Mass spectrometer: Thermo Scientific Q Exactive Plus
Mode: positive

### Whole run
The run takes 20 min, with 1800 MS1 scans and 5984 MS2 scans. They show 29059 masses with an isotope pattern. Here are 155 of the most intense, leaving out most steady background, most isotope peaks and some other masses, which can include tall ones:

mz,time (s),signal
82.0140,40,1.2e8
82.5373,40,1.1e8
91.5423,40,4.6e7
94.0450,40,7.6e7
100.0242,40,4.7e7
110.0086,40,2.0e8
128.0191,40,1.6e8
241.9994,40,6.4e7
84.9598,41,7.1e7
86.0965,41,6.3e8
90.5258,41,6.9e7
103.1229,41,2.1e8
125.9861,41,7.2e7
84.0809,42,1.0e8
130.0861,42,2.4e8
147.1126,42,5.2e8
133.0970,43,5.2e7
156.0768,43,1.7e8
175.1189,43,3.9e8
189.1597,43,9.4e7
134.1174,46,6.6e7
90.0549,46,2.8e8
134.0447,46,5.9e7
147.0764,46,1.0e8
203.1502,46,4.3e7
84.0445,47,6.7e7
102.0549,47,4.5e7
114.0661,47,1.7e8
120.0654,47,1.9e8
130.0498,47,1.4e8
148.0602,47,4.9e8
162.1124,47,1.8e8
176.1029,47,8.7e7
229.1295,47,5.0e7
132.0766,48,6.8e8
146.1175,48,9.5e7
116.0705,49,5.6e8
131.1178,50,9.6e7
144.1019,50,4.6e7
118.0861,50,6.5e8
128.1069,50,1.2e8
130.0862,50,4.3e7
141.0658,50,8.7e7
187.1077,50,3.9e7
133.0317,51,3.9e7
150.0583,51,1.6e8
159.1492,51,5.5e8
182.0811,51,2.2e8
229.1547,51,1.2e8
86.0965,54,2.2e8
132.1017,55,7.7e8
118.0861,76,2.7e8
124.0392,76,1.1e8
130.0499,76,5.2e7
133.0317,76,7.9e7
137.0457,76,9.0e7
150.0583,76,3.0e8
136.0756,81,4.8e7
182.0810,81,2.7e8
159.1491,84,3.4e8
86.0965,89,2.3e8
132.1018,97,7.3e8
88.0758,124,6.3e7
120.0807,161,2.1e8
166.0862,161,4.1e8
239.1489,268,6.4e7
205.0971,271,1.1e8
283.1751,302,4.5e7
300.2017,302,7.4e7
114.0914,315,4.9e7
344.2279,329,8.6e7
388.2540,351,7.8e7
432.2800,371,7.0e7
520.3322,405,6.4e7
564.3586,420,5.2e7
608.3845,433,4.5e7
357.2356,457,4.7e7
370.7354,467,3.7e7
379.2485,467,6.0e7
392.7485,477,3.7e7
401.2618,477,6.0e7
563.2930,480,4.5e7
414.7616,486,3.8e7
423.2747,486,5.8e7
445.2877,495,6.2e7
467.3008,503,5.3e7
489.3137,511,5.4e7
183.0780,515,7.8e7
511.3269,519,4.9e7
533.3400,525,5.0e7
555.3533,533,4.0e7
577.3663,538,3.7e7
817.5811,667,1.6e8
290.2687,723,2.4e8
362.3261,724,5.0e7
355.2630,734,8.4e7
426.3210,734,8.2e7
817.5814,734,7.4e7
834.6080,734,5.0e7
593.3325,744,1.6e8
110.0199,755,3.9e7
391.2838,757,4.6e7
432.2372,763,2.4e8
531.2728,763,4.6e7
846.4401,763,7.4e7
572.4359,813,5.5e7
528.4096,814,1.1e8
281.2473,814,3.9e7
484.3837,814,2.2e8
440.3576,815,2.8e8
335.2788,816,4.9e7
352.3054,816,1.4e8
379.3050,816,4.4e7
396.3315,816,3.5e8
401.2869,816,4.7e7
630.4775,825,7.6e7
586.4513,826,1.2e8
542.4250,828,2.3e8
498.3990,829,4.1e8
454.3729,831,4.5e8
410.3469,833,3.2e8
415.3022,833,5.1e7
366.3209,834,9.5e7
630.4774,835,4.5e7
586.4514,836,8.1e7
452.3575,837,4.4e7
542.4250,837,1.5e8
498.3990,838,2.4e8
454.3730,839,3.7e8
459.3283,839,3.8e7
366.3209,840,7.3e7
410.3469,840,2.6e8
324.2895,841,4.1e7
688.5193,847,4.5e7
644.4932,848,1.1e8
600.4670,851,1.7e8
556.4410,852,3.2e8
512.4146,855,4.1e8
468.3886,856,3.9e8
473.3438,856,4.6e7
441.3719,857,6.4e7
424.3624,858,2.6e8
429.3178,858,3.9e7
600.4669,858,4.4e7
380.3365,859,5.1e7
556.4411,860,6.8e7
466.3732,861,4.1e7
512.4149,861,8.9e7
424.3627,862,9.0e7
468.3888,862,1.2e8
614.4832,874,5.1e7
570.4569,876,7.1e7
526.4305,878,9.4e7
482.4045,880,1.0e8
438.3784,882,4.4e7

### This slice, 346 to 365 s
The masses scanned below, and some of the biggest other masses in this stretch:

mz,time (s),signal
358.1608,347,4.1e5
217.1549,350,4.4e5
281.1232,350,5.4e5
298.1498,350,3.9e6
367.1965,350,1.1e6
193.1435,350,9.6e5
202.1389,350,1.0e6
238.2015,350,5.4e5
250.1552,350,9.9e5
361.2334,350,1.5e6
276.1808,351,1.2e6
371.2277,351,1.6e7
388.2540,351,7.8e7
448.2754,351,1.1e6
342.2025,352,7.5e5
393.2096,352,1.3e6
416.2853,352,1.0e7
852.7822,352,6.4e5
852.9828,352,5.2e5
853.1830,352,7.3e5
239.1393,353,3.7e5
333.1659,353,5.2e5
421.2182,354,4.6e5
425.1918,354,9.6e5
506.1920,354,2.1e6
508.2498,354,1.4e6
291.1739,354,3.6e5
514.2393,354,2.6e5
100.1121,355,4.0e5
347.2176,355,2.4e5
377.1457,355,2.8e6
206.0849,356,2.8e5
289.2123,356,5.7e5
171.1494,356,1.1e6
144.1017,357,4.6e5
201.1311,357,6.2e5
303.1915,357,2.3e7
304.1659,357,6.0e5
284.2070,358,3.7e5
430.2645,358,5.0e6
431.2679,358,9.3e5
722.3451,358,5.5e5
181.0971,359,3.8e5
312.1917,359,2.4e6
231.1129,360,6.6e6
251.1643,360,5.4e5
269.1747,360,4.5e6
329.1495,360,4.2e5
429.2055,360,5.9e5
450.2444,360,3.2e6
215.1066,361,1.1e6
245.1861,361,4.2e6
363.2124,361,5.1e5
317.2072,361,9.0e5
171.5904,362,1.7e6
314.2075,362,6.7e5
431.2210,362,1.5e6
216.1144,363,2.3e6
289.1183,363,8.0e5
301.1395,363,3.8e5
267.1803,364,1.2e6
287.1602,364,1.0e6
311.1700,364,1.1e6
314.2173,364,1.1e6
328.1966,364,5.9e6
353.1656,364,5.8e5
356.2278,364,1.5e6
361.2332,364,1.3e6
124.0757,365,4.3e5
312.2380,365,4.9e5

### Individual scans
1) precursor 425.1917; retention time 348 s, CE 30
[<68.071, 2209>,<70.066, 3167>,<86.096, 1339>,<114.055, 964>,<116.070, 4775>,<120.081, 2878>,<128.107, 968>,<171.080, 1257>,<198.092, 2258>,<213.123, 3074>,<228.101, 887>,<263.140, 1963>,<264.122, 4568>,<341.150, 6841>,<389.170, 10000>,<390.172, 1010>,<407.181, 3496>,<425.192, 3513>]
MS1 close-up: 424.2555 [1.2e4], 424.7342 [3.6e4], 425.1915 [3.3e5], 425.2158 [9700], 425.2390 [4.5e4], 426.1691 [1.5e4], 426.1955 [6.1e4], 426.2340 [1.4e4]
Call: Ion C20H29N2O8+, likely [M+H]+ of C20H28N2O8; structure open. (p = 0.93). Class: Carboxylic acids and derivatives.
Ranked candidates for C20H28N2O8 [M+H]+:
  0.13 O=C(CNC(Cc1ccccc1)C(=O)N1CCCC1C(=O)O)C(O)C(O)C(O)CO (in silico)
  0.04 O=C(O)C1CCCN1C(=O)C(Cc1ccccc1)NCC1(O)OC(CO)C(O)C1O (in silico)
  0.83 something else
Peak formulas, by exact mass:
  70.066: C4H8N+
  86.096: C5H12N+
  114.055: C5H8NO2+
  116.070: C5H10NO2+
  120.081: C8H10N+
  128.107: C7H14NO+
  171.080: C12H11O+
  198.092: C13H12NO+
  213.123: C10H17N2O3+
  228.101: C14H14NO2+
  263.140: C14H19N2O3+
  264.122: C14H18NO4+
  341.150: C19H21N2O4+
  389.170: C20H25N2O6+
  407.181: C20H27N2O7+
  425.192: precursor

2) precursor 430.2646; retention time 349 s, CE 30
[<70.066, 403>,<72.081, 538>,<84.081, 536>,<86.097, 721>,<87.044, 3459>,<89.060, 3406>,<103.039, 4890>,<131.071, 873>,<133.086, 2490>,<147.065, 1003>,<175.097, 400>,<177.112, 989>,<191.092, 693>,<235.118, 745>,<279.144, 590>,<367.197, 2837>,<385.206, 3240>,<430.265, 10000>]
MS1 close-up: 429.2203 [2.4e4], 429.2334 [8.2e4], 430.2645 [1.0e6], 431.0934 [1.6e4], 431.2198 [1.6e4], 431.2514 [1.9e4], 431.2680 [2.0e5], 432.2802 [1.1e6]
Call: Ion C18H40NO10+, likely [M+NH4]+ of C18H36O10; structure open. (p = 0.92).
Ranked candidates for C18H36O10 [M+NH4]+:
  0.35 CCOC(=O)COCCOCCOCCOCCOCCOCCOCCO
  0.13 COC(=O)CCOCCOCCOCCOCCOCCOCCOCCO
  0.52 something else
Peak formulas, by exact mass:
  87.044: C4H7O2+
  89.060: C4H9O2+
  103.039: C4H7O3+
  131.071: C6H11O3+
  147.065: C6H11O4+
  175.097: C8H15O4+
  177.112: C8H17O4+
  191.092: C8H15O5+
  235.118: C10H19O6+
  367.197: C16H31O9+
  385.206: C16H33O10+
  430.265: precursor

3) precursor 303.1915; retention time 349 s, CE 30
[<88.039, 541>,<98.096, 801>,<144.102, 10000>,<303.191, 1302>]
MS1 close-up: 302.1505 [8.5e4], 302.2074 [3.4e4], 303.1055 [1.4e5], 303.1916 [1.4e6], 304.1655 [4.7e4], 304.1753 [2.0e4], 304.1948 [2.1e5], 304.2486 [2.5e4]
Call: Ion C14H27N2O5+, likely [M+H]+ of C14H26N2O5; structure open. (p = 0.98). Class: Carboxylic acids and derivatives.
Peak formulas, by exact mass:
  88.039: C3H6NO2+
  98.096: C6H12N+
  144.102: C7H14NO2+
  303.191: precursor

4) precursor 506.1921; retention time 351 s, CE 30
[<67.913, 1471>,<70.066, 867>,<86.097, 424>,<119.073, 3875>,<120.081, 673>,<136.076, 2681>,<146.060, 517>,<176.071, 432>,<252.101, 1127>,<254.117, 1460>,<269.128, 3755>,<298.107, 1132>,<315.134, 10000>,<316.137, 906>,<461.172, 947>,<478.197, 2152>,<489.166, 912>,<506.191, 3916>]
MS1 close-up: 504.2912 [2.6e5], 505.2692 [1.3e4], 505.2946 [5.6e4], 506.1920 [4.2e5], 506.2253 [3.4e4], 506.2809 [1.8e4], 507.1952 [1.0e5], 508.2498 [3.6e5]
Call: Ion formula probably C27H28N3O7+. (p = 0.76). Class: Carboxylic acids and derivatives.
Ranked candidates for C27H27N3O7 [M+H]+:
  0.12 NC1Cc2ccc(O)c(c2)Oc2ccc(cc2)CC(C(=O)O)NC(=O)C(Cc2ccc(O)cc2)NC1=O (in silico)
  0.88 something else
Peak formulas, by exact mass:
  70.066: C4H8N+
  86.097: C5H12N+
  119.073: C8H9N+•
  120.081: C8H10N+
  136.076: C8H10NO+
  146.060: C9H8NO+
  176.071: C10H10NO2+
  252.101: C16H14NO2+
  254.117: C16H16NO2+
  269.128: C16H17N2O2+
  298.107: C17H16NO4+
  315.134: C17H19N2O4+
  461.172: C26H25N2O6+
  478.197: C26H28N3O6+
  489.166: C27H25N2O7+
  506.191: precursor

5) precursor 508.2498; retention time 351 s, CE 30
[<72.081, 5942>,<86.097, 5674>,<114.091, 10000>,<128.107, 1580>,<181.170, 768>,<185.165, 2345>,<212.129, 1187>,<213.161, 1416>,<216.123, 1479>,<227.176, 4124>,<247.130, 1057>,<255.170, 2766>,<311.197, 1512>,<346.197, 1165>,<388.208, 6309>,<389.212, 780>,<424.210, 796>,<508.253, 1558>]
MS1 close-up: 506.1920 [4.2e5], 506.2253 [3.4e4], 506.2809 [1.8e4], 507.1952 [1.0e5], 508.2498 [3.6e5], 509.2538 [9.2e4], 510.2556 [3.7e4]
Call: Ion C21H38N3O11+, likely [M+H]+ of C21H37N3O11; structure open. (p = 0.91).
Peak formulas, by exact mass:
  72.081: C4H10N+
  86.097: C5H12N+
  114.091: C6H12NO+
  128.107: C7H14NO+
  181.170: C11H21N2+
  185.165: C10H21N2O+
  212.129: C11H18NO3+
  213.161: C11H21N2O2+
  216.123: C10H18NO4+
  227.176: C12H23N2O2+
  247.130: C10H19N2O5+
  255.170: C13H23N2O3+
  311.197: C16H27N2O4+
  346.197: C15H28N3O6+
  388.208: C17H30N3O7+
  508.253: precursor

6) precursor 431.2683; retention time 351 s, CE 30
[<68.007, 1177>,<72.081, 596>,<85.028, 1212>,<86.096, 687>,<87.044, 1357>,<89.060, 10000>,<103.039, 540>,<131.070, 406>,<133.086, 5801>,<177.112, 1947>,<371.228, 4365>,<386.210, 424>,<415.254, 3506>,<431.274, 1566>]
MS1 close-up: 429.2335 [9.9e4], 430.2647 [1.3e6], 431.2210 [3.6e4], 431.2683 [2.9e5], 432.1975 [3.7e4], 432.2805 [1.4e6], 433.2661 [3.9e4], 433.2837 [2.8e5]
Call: Ion C18H40NO10+, likely [M+NH4]+ of C18H36O10; structure open. What was isolated is the M+1 isotope of that ion. (p = 0.81)

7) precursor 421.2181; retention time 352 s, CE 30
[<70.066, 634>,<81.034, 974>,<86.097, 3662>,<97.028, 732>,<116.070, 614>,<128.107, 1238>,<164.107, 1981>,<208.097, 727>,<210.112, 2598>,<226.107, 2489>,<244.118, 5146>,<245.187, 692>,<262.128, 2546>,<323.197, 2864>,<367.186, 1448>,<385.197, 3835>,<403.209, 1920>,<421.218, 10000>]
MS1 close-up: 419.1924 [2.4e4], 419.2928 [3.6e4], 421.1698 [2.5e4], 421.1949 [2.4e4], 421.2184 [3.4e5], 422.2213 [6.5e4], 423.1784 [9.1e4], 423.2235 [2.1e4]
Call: Ion C18H33N2O9+, likely [M+H]+ of C18H32N2O9; structure open. (p = 0.89). Class: Carboxylic acids and derivatives.
Peak formulas, by exact mass:
  70.066: C4H8N+
  81.034: C5H5O+
  86.097: C5H12N+
  97.028: C5H5O2+
  116.070: C5H10NO2+
  128.107: C7H14NO+
  164.107: C10H14NO+
  208.097: C11H14NO3+
  210.112: C11H16NO3+
  226.107: C11H16NO4+
  244.118: C11H18NO5+
  245.187: C12H25N2O3+
  262.128: C11H20NO6+
  323.197: C17H27N2O4+
  367.186: C18H27N2O6+
  385.197: C18H29N2O7+
  403.209: C18H31N2O8+
  421.218: precursor

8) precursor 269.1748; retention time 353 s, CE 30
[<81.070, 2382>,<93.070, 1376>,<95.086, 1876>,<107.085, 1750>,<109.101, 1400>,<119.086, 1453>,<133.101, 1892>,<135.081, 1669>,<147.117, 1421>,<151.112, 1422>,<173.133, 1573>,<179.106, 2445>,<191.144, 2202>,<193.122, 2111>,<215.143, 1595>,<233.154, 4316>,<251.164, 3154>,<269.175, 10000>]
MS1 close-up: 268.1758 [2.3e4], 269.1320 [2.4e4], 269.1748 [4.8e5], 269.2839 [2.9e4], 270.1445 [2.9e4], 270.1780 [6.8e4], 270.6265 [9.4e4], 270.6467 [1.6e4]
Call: Neutral losses: H2O to 251.164, 2 H2O to 233.154, 3 H2O to 215.143. Fragments with one fitting formula: 151.112 C10H15O+, 147.117 C11H15+, 135.081 C9H11O+, 119.086 C9H11+, 109.101 C8H13+, 107.085 C8H11+, 95.086 C7H11+, 93.070 C7H9+, 81.070 C6H9+.

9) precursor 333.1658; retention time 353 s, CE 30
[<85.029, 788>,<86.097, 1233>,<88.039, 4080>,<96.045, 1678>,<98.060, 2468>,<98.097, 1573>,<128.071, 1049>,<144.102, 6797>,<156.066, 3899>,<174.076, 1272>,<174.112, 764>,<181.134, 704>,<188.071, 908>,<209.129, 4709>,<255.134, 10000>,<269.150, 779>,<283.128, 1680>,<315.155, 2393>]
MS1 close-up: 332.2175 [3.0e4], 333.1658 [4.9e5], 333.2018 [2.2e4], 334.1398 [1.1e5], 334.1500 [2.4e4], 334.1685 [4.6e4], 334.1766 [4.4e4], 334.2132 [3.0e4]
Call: Ion formula probably C14H25N2O7+. (p = 0.80).
Peak formulas, by exact mass:
  85.029: C4H5O2+
  86.097: C5H12N+
  88.039: C3H6NO2+
  96.045: C5H6NO+
  98.060: C5H8NO+
  98.097: C6H12N+
  128.071: C6H10NO2+
  144.102: C7H14NO2+
  156.066: C7H10NO3+
  174.076: C7H12NO4+
  174.112: C8H16NO3+
  181.134: C10H17N2O+
  188.071: C11H10NO2+
  209.129: C11H17N2O2+
  255.134: C12H19N2O4+
  269.150: C13H21N2O4+
  283.128: C13H19N2O5+
  315.155: C14H23N2O6+

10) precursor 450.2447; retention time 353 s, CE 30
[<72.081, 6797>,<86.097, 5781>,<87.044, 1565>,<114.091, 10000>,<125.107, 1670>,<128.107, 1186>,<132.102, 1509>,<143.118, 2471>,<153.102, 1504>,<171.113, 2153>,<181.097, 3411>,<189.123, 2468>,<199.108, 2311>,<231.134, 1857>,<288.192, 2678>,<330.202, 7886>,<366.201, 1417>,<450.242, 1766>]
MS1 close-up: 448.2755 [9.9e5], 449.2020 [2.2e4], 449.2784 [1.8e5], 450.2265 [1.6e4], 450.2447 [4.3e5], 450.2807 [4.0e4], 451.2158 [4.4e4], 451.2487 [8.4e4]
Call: Neutral losses: C6H10O5 to 288.192. Fragments with one fitting formula: 171.113 C8H15N2O2+, 143.118 C7H15N2O+, 125.107 C7H13N2+, 114.091 C6H12NO+, 87.044 C4H7O2+, 86.097 C5H12N+, 72.081 C4H10N+. Candidate ion formulas, none certain: C19H36N3O9+, score 0.46.

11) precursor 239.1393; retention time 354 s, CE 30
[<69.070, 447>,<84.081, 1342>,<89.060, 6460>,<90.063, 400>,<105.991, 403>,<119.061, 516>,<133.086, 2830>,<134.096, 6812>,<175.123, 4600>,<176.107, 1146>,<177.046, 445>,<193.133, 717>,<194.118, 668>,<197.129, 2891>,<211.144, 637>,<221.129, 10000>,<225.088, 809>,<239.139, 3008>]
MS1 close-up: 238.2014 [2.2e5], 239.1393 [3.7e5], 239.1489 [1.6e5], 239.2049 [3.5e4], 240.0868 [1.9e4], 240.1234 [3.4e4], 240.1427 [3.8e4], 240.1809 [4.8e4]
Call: Ion C12H19N2O3+, likely [M+H]+ of C12H18N2O3; structure open. (p = 0.89). Class: Carboxylic acids and derivatives.
Peak formulas, by exact mass:
  69.070: C5H9+
  84.081: C5H10N+
  119.061: C7H7N2+
  134.096: C9H12N+
  175.123: C11H15N2+
  176.107: C11H14NO+
  193.133: C11H17N2O+
  194.118: C11H16NO2+
  197.129: C10H17N2O2+
  211.144: C11H19N2O2+
  221.129: C12H17N2O2+
  239.139: precursor

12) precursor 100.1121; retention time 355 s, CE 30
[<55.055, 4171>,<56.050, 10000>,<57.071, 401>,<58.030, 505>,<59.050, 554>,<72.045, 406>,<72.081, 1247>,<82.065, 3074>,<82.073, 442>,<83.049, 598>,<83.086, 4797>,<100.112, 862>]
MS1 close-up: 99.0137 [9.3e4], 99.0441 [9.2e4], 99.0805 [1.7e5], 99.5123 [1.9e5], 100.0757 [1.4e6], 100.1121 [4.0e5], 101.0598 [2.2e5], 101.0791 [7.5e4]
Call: Ion C6H14N+, likely [M+H]+ of C6H13N; structure open. (p = 0.98).
Ranked candidates for C6H13N [M+H]+:
  0.44 Cyclohexylamine, NC1CCCCC1
  0.56 something else
Peak formulas, by exact mass:
  55.055: C4H7+
  56.050: C3H6N+
  57.071: C4H9+
  72.081: C4H10N+
  83.086: C6H11+
  100.112: precursor

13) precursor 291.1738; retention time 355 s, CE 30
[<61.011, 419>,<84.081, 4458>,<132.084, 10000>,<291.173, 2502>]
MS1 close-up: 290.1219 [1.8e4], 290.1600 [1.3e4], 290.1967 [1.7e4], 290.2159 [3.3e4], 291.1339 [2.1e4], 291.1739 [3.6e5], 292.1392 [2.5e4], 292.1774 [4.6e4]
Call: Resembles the [M+H]+ spectrum of Met-Leu (CSCCC(N)C(=O)NC(CC(C)C)C(=O)O, m/z 263.1424); the precursor differs by +C2H4. 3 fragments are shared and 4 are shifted. That gives C13H26N2O3S ([M+H]+). The link is tentative.
Peak formulas, by exact mass:
  61.011: C2H5S+
  84.081: C5H10N+
  132.084: C6H14NS+
  291.173: precursor

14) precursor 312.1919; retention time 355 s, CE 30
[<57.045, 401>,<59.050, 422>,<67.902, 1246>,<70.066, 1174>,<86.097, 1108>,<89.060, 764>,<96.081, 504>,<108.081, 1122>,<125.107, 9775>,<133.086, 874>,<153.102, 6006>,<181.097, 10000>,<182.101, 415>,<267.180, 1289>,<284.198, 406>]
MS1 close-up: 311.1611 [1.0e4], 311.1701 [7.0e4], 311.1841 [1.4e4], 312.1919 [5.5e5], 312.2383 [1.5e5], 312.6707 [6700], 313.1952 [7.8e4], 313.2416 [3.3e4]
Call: Candidate ion formulas, none certain: C15H26N3O4+, score 0.70. If right, neutral C15H25N3O4, [M+H]+. Assuming C15H26N3O4+: assigned product ions: 284.198 C14H26N3O3+, 181.097 C9H13N2O2+, 153.102 C8H13N2O+, 125.107 C7H13N2+, 108.081 C7H10N+, 96.081 C6H10N+, 86.097 C5H12N+, 70.066 C4H8N+, 59.050 C3H7O+, 57.045 C2H5N2+.

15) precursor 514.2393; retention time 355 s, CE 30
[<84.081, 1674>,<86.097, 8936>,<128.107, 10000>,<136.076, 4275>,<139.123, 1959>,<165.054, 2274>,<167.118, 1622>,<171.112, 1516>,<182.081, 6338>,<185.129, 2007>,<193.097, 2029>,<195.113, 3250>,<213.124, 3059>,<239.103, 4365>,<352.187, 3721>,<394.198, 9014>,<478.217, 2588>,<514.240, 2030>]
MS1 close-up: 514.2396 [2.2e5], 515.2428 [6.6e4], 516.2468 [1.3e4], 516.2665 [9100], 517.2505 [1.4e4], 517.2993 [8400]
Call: Ion C23H36N3O10+, likely [M+H]+ of C23H35N3O10; structure open. (p = 0.79).
Peak formulas, by exact mass:
  84.081: C5H10N+
  86.097: C5H12N+
  128.107: C7H14NO+
  136.076: C8H10NO+
  139.123: C8H15N2+
  165.054: C9H9O3+
  167.118: C9H15N2O+
  171.112: C8H15N2O2+
  182.081: C9H12NO3+
  185.129: C9H17N2O2+
  193.097: C10H13N2O2+
  195.113: C10H15N2O2+
  213.124: C10H17N2O3+
  239.103: C11H15N2O4+
  352.187: C17H26N3O5+
  394.198: C19H28N3O6+
  478.217: C23H32N3O8+
  514.240: precursor

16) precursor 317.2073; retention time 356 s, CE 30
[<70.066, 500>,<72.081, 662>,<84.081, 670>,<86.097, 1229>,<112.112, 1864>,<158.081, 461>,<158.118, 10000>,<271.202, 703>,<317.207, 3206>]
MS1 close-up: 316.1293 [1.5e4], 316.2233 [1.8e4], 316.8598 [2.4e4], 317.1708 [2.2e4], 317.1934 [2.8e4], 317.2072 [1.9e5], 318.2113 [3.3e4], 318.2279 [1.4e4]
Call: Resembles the [M+H]+ spectrum of Pro-ile (CCC(C)C(NC(=O)C1CCCN1)C(=O)O, m/z 229.1547); the precursor differs by +C4H8O2. 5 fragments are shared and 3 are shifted. Ion C15H29N2O5+, neutral C15H28N2O5. Treat the relationship as a lead only.
Peak formulas, by exact mass:
  70.066: C4H8N+
  72.081: C4H10N+
  84.081: C5H10N+
  86.097: C5H12N+
  158.118: C8H16NO2+
  271.202: C14H27N2O3+
  317.207: precursor

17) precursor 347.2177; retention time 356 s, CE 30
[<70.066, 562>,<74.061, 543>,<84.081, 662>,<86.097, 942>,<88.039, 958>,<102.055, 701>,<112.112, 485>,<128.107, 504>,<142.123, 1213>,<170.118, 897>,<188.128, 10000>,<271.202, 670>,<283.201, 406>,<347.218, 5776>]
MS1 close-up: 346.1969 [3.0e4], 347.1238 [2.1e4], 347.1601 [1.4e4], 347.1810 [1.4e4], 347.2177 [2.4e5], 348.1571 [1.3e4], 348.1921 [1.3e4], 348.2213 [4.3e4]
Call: C16H31N2O6+ fits the precursor's mass; [M+H]+ of C16H30N2O6. Structure not assigned.
Peak formulas, by exact mass:
  70.066: C4H8N+
  74.061: C3H8NO+
  84.081: C5H10N+
  86.097: C5H12N+
  88.039: C3H6NO2+
  102.055: C4H8NO2+
  112.112: C7H14N+
  128.107: C7H14NO+
  142.123: C8H16NO+
  170.118: C9H16NO2+
  188.128: C9H18NO3+
  271.202: C14H27N2O3+
  283.201: C15H27N2O3+
  347.218: precursor

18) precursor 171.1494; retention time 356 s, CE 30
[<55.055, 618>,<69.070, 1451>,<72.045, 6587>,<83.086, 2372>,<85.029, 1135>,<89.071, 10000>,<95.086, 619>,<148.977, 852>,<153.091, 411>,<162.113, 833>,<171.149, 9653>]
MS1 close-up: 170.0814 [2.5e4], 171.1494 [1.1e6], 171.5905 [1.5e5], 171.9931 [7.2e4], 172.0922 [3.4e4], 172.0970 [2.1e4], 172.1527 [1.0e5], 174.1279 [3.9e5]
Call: Ion C9H19N2O+, likely [M+H]+ of C9H18N2O; structure open. (p = 0.87).
Ranked candidates for C9H18N2O [M+H]+:
  0.27 3-Cyclohexyl-1,1-dimethylurea, CN(C)C(=O)NC1CCCCC1
  0.73 something else
Peak formulas, by exact mass:
  55.055: C4H7+
  69.070: C5H9+
  72.045: C3H6NO+
  83.086: C6H11+
  89.071: C3H9N2O+
  95.086: C7H11+
  171.149: precursor

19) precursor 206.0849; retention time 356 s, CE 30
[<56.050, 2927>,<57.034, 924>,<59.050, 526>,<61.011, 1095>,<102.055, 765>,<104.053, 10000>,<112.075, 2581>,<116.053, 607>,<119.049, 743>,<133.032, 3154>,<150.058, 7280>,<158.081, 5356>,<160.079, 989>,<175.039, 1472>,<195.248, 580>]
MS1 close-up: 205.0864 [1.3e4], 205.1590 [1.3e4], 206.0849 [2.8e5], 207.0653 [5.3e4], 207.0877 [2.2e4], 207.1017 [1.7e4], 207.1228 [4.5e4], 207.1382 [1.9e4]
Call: [M+H]+ of C8H15NO3S; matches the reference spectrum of CCC(=O)NC(CCSC)C(=O)O.
Peak formulas, by exact mass:
  56.050: C3H6N+
  57.034: C3H5O+
  61.011: C2H5S+
  102.055: C4H8NO2+
  104.053: C4H10NS+
  112.075: C6H10NO+
  133.032: C5H9O2S+ (*C(CCSC)C(=O)O)
  150.058: C5H12NO2S+ (*NC(CCSC)C(=O)O)
  158.081: C7H12NO3+
  160.079: C7H14NOS+

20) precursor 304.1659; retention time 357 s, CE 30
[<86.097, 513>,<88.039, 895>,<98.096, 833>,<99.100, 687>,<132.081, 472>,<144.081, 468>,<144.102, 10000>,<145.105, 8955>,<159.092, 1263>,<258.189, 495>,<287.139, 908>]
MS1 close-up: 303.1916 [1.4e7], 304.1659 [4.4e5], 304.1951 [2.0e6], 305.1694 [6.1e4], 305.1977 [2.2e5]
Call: Likely tryptophylvaline, CC(C)C(NC(=O)C(N)Cc1c[nH]c2ccccc12)C(=O)O or a close isomer (C16H21N3O3, [M+H]+). (p = 0.70) Class: Carboxylic acids and derivatives. A better scan would help confirm this. The spectrum may be mixed.
Peak formulas, by exact mass:
  86.097: C5H12N+
  88.039: C3H6NO2+
  98.096: C6H12N+
  132.081: C9H10N+
  144.081: C10H10N+
  144.102: C7H14NO2+
  159.092: C10H11N2+
  287.139: C16H19N2O3+

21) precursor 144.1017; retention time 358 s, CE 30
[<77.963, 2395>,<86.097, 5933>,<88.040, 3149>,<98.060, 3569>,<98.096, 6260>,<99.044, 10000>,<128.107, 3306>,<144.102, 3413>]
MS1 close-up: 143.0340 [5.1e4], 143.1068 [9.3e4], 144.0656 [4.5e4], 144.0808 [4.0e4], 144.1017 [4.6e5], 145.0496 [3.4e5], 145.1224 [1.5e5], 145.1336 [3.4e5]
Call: Comes out with scan 3, which has this ion among its fragments, so it may be a piece formed before the scan. From this scan alone: Ion formula C7H14NO2+; adduct and structure open. (p = 1.00).
Peak formulas, by exact mass:
  86.097: C5H12N+
  88.040: C3H6NO2+
  98.060: C5H8NO+
  98.096: C6H12N+
  99.044: C5H7O2+
  144.102: precursor

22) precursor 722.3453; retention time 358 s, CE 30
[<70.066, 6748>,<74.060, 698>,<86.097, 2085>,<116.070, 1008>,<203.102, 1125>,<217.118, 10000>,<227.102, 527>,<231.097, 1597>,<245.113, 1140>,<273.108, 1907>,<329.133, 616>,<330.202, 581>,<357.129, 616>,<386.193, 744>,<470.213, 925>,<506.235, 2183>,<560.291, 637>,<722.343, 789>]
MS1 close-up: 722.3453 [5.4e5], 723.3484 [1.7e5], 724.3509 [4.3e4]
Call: Fragments with one fitting formula: 116.070 C5H10NO2+, 86.097 C5H12N+, 74.060 C3H8NO+, 70.066 C4H8N+.

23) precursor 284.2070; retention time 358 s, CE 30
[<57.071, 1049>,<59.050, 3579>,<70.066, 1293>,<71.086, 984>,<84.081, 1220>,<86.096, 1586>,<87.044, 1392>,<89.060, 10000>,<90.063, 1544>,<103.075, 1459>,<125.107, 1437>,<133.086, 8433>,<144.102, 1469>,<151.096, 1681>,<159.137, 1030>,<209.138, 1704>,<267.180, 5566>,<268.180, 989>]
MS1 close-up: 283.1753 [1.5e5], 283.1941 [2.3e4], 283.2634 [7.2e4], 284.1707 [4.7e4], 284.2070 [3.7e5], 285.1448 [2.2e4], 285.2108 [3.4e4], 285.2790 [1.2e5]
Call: Ion C12H30NO6+, likely [M+NH4]+ of C12H26O6; structure open. (p = 0.95). Class: Organooxygen compounds.
Ranked candidates for C12H26O6 [M+NH4]+:
  0.05 CC(CO)OCC(C)OCCOCCOCCO (in silico)
  0.05 CC(O)COC(C)COCCOCCOCCO (in silico)
  0.03 COCCOCCOCCOCCOC(C)CO
  0.87 something else
Peak formulas, by exact mass:
  57.071: C4H9+
  59.050: C3H7O+
  71.086: C5H11+
  87.044: C4H7O2+
  89.060: C4H9O2+
  103.075: C5H11O2+
  151.096: C6H15O4+
  159.137: C9H19O2+
  209.138: C9H21O5+
  267.180: C12H27O6+

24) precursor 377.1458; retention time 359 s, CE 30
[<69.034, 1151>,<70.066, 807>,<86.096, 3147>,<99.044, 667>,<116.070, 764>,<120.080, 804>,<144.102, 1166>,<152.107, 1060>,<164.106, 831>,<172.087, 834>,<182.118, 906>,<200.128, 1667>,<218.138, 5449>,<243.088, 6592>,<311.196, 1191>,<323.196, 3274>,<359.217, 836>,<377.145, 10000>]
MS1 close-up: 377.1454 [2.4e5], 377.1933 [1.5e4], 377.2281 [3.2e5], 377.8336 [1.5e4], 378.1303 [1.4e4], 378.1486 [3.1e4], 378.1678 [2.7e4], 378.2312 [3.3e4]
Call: Tentatively Riboflavin, Cc1cc2nc3c(=O)[nH]c(=O)nc-3n(CC(O)C(O)C(O)CO)c2cc1C (C17H20N4O6, [M+H]+). (p = 0.56) Class: Pteridines and derivatives. The spectrum may be mixed.
Ranked candidates for C17H20N4O6 [M+H]+:
  0.56 Riboflavin, Cc1cc2nc3c(=O)[nH]c(=O)nc-3n(CC(O)C(O)C(O)CO)c2cc1C
  0.09 Cc1ccc2c(nc3c(=O)[nH]c(=O)nc-3n2CC(O)C(O)C(O)CO)c1C
  0.35 something else
Peak formulas, by exact mass:
  69.034: C4H5O+
  70.066: C4H8N+
  86.096: C5H12N+
  99.044: C5H7O2+
  116.070: C5H10NO2+
  120.080: C8H10N+
  144.102: C7H14NO2+
  152.107: C9H14NO+
  164.106: C10H14NO+
  172.087: C10H10N3+
  182.118: C10H16NO2+
  243.088: C12H11N4O2+
  377.145: precursor

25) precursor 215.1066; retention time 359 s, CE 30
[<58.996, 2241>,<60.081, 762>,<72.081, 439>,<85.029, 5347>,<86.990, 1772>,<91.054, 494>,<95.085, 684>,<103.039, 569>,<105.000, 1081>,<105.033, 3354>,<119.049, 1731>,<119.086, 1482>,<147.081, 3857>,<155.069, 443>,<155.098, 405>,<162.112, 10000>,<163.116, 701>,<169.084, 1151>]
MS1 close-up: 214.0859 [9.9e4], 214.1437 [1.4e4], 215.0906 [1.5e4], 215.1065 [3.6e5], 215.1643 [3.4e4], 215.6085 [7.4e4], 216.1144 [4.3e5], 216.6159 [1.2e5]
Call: Fragments with one fitting formula: 119.086 C9H11+, 95.085 C7H11+, 85.029 C4H5O2+, 60.081 C3H10N+.

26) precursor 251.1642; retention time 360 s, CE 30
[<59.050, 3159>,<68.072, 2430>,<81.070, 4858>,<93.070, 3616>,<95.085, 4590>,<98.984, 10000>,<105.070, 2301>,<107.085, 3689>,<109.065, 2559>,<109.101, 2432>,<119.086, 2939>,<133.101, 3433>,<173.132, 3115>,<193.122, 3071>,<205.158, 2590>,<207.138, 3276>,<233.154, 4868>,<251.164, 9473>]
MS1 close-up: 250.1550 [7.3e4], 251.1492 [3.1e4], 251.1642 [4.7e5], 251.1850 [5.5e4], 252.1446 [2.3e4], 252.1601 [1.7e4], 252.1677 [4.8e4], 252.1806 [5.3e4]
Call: Neutral losses: H2O to 233.154, CH2O2 to 205.158. Fragments with one fitting formula: 173.132 C13H17+, 119.086 C9H11+, 109.101 C8H13+, 109.065 C7H9O+, 107.085 C8H11+, 105.070 C8H9+, 95.085 C7H11+, 93.070 C7H9+, 81.070 C6H9+, 59.050 C3H7O+.

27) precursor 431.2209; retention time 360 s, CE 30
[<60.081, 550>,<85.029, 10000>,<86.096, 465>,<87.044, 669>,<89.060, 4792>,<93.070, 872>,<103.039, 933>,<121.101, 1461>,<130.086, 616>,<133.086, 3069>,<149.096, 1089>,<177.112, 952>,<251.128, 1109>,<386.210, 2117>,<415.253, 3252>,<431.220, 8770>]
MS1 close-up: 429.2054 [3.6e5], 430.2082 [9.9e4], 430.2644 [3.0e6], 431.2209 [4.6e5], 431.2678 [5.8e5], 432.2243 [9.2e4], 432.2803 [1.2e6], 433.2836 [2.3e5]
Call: Fragments with one fitting formula: 149.096 C10H13O+, 130.086 C6H12NO2+, 121.101 C9H13+, 103.039 C4H7O3+, 93.070 C7H9+, 89.060 C4H9O2+, 87.044 C4H7O2+, 85.029 C4H5O2+, 60.081 C3H10N+. The spectrum may be mixed.

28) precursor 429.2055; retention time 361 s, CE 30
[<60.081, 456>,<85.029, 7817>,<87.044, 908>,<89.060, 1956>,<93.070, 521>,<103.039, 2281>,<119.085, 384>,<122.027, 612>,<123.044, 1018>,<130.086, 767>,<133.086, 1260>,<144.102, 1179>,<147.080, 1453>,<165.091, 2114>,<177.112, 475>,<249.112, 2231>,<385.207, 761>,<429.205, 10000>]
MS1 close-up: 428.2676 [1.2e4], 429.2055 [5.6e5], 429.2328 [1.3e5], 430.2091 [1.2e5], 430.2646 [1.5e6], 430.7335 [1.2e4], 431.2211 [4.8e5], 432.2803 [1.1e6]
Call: Candidate ion formulas, none certain: C20H33N2O6S+, score 0.77. Assuming C20H33N2O6S+: assigned ions: 249.112 C14H17O4+, 177.112 C8H17O4+, 165.091 C10H13O2+, 147.080 C10H11O+, 144.102 C7H14NO2+, 130.086 C6H12NO2+, 123.044 C7H7O2+, 122.027 C3H8NO2S+, 119.085 C9H11+, 103.039 C4H7O3+, 93.070 C7H9+, 89.060 C4H9O2+, 87.044 C4H7O2+, 85.029 C4H5O2+, 60.081 C3H10N+.

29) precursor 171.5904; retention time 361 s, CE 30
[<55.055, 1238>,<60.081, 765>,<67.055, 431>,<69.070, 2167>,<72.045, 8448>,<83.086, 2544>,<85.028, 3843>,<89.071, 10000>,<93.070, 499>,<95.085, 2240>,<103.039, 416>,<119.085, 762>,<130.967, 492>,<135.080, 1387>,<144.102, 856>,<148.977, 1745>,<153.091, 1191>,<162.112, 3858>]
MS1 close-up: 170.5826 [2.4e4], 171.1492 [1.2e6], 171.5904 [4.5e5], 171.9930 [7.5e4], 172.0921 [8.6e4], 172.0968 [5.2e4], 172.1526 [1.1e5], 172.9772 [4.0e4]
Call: Unknown. The spectrum may be mixed.

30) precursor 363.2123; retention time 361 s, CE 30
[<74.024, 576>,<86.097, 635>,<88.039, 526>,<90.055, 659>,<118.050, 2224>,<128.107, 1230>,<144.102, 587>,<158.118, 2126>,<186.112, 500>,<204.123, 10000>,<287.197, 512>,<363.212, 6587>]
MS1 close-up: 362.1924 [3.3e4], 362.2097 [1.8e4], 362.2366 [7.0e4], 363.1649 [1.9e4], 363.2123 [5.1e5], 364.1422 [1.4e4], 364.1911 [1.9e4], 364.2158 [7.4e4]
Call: Ion formula probably C16H31N2O7+. (p = 0.72).
Peak formulas, by exact mass:
  74.024: C2H4NO2+
  86.097: C5H12N+
  88.039: C3H6NO2+
  90.055: C3H8NO2+
  118.050: C4H8NO3+
  128.107: C7H14NO+
  144.102: C7H14NO2+
  158.118: C8H16NO2+
  186.112: C9H16NO3+
  204.123: C9H18NO4+
  287.197: C14H27N2O4+
  363.212: precursor

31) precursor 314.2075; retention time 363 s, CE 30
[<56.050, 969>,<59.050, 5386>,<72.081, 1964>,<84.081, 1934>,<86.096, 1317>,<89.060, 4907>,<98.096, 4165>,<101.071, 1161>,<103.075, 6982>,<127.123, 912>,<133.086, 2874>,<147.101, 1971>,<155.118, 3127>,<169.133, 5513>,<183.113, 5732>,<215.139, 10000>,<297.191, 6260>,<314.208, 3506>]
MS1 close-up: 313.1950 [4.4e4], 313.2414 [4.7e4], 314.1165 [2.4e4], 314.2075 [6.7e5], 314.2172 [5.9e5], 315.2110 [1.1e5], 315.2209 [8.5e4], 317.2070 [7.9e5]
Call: Ion formula probably C15H28N3O4+. This spectrum alone may not be enough to confirm it. (p = 0.67).
Ranked candidates for C15H27N3O4 [M+H]+:
  0.17 Val-Val-Pro, CC(C)C(N)C(=O)NC(C(=O)N1CCCC1C(=O)O)C(C)C
  0.83 something else
Peak formulas, by exact mass:
  56.050: C3H6N+
  59.050: C3H7O+
  72.081: C4H10N+
  84.081: C5H10N+
  86.096: C5H12N+
  98.096: C6H12N+
  101.071: C4H9N2O+
  103.075: C5H11O2+
  127.123: C7H15N2+
  147.101: C7H15O3+
  155.118: C8H15N2O+
  169.133: C9H17N2O+
  183.113: C9H15N2O2+
  215.139: C10H19N2O3+
  314.208: precursor

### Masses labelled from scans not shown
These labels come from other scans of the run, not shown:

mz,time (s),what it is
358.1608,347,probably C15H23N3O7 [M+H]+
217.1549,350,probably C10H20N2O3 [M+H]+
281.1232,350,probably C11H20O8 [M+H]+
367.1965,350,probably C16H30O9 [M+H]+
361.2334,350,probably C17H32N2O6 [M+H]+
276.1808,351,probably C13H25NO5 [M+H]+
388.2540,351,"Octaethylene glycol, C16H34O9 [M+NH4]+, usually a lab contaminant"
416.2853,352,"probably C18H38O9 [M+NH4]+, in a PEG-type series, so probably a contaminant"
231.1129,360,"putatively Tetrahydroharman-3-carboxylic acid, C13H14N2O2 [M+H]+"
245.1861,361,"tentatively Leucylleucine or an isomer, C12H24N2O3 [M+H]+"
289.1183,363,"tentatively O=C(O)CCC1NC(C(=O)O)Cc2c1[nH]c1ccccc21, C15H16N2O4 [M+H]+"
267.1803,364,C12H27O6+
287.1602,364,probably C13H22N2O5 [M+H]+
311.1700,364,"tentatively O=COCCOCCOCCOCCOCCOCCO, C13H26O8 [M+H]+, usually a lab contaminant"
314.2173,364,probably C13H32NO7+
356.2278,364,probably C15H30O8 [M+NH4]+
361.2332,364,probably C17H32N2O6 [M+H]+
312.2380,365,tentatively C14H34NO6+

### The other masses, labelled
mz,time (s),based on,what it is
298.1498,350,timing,probably [M+NH4]+ of the molecule that gives 281.1232 (C11H20O8)
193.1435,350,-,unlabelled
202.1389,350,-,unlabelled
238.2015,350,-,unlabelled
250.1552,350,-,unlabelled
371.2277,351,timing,"probably [M+H]+ of the molecule that gives 388.2540 (Octaethylene glycol), usually a lab contaminant"
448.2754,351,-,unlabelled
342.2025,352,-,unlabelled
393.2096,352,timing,"probably [M+Na]+ of the molecule that gives 388.2540 (Octaethylene glycol), usually a lab contaminant"
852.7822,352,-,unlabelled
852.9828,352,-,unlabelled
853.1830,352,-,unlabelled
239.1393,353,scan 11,probably C12H18N2O3 [M+H]+
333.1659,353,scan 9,tentatively C14H25N2O7+
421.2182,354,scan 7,probably C18H32N2O9 [M+H]+
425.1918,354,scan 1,probably C20H28N2O8 [M+H]+
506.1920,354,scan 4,tentatively C27H28N3O7+
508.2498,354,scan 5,probably C21H37N3O11 [M+H]+
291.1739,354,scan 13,probably C13H26N2O3S [M+H]+
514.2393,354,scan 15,probably C23H35N3O10 [M+H]+
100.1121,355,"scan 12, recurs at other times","probably C6H13N [M+H]+ (perhaps background, or a peak's tail)"
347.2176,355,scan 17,probably C16H30N2O6 [M+H]+
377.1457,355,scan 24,"tentatively Riboflavin, C17H20N4O6 [M+H]+ (the spectrum may be mixed)"
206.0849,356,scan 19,"putatively CCC(=O)NC(CCSC)C(=O)O, C8H15NO3S [M+H]+"
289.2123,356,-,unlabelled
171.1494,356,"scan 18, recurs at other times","probably C9H18N2O [M+H]+ (perhaps background, or a peak's tail)"
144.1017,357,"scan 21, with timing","C7H14NO2+, probably an in-source fragment of the molecule that gives 303.1915 (C14H26N2O5)"
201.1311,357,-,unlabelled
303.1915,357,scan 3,probably C14H26N2O5 [M+H]+
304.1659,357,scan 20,"likely tryptophylvaline or an isomer, C16H21N3O3 [M+H]+ (the spectrum may be mixed)"
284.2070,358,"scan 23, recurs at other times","probably C12H26O6 [M+NH4]+ (perhaps background, or a peak's tail)"
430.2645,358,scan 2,"probably C18H36O10 [M+NH4]+, in a PEG-type series, so probably a contaminant"
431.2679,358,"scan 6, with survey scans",probably an isotope peak of 430.2645
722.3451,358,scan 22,unlabelled
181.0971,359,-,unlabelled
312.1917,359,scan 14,unlabelled
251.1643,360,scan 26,unlabelled
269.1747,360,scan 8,unlabelled
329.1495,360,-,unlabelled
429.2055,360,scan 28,unlabelled
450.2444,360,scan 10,unlabelled
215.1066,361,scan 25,unlabelled
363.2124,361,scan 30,tentatively C16H31N2O7+
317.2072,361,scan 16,probably C15H28N2O5 [M+H]+
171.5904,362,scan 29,unlabelled
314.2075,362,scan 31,tentatively C15H28N3O4+
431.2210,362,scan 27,unlabelled
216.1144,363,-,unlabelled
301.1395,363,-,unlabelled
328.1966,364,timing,"probably [M+NH4]+ of the molecule that gives 311.1700 (tentatively O=COCCOCCOCCOCCOCCOCCO), usually a lab contaminant"
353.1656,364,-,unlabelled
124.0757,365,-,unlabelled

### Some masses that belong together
- At 350 s, 2 masses probably come from one molecule, C11H20O8: 281.1232 [M+H]+ and 298.1498 [M+NH4]+.
- At 351 s, 3 masses probably come from one molecule, Octaethylene glycol (C16H34O9), usually a lab contaminant: 388.2540 [M+NH4]+, 371.2277 [M+H]+ and 393.2096 [M+Na]+.
- At 357 s, 2 masses probably come from one molecule, C14H26N2O5: 303.1915 [M+H]+ and 144.1017 fragment.
- At 364 s, 2 masses probably come from one molecule, tentatively O=COCCOCCOCCOCCOCCOCCO (C13H26O8), usually a lab contaminant: 311.1700 [M+H]+ and 328.1966 [M+NH4]+.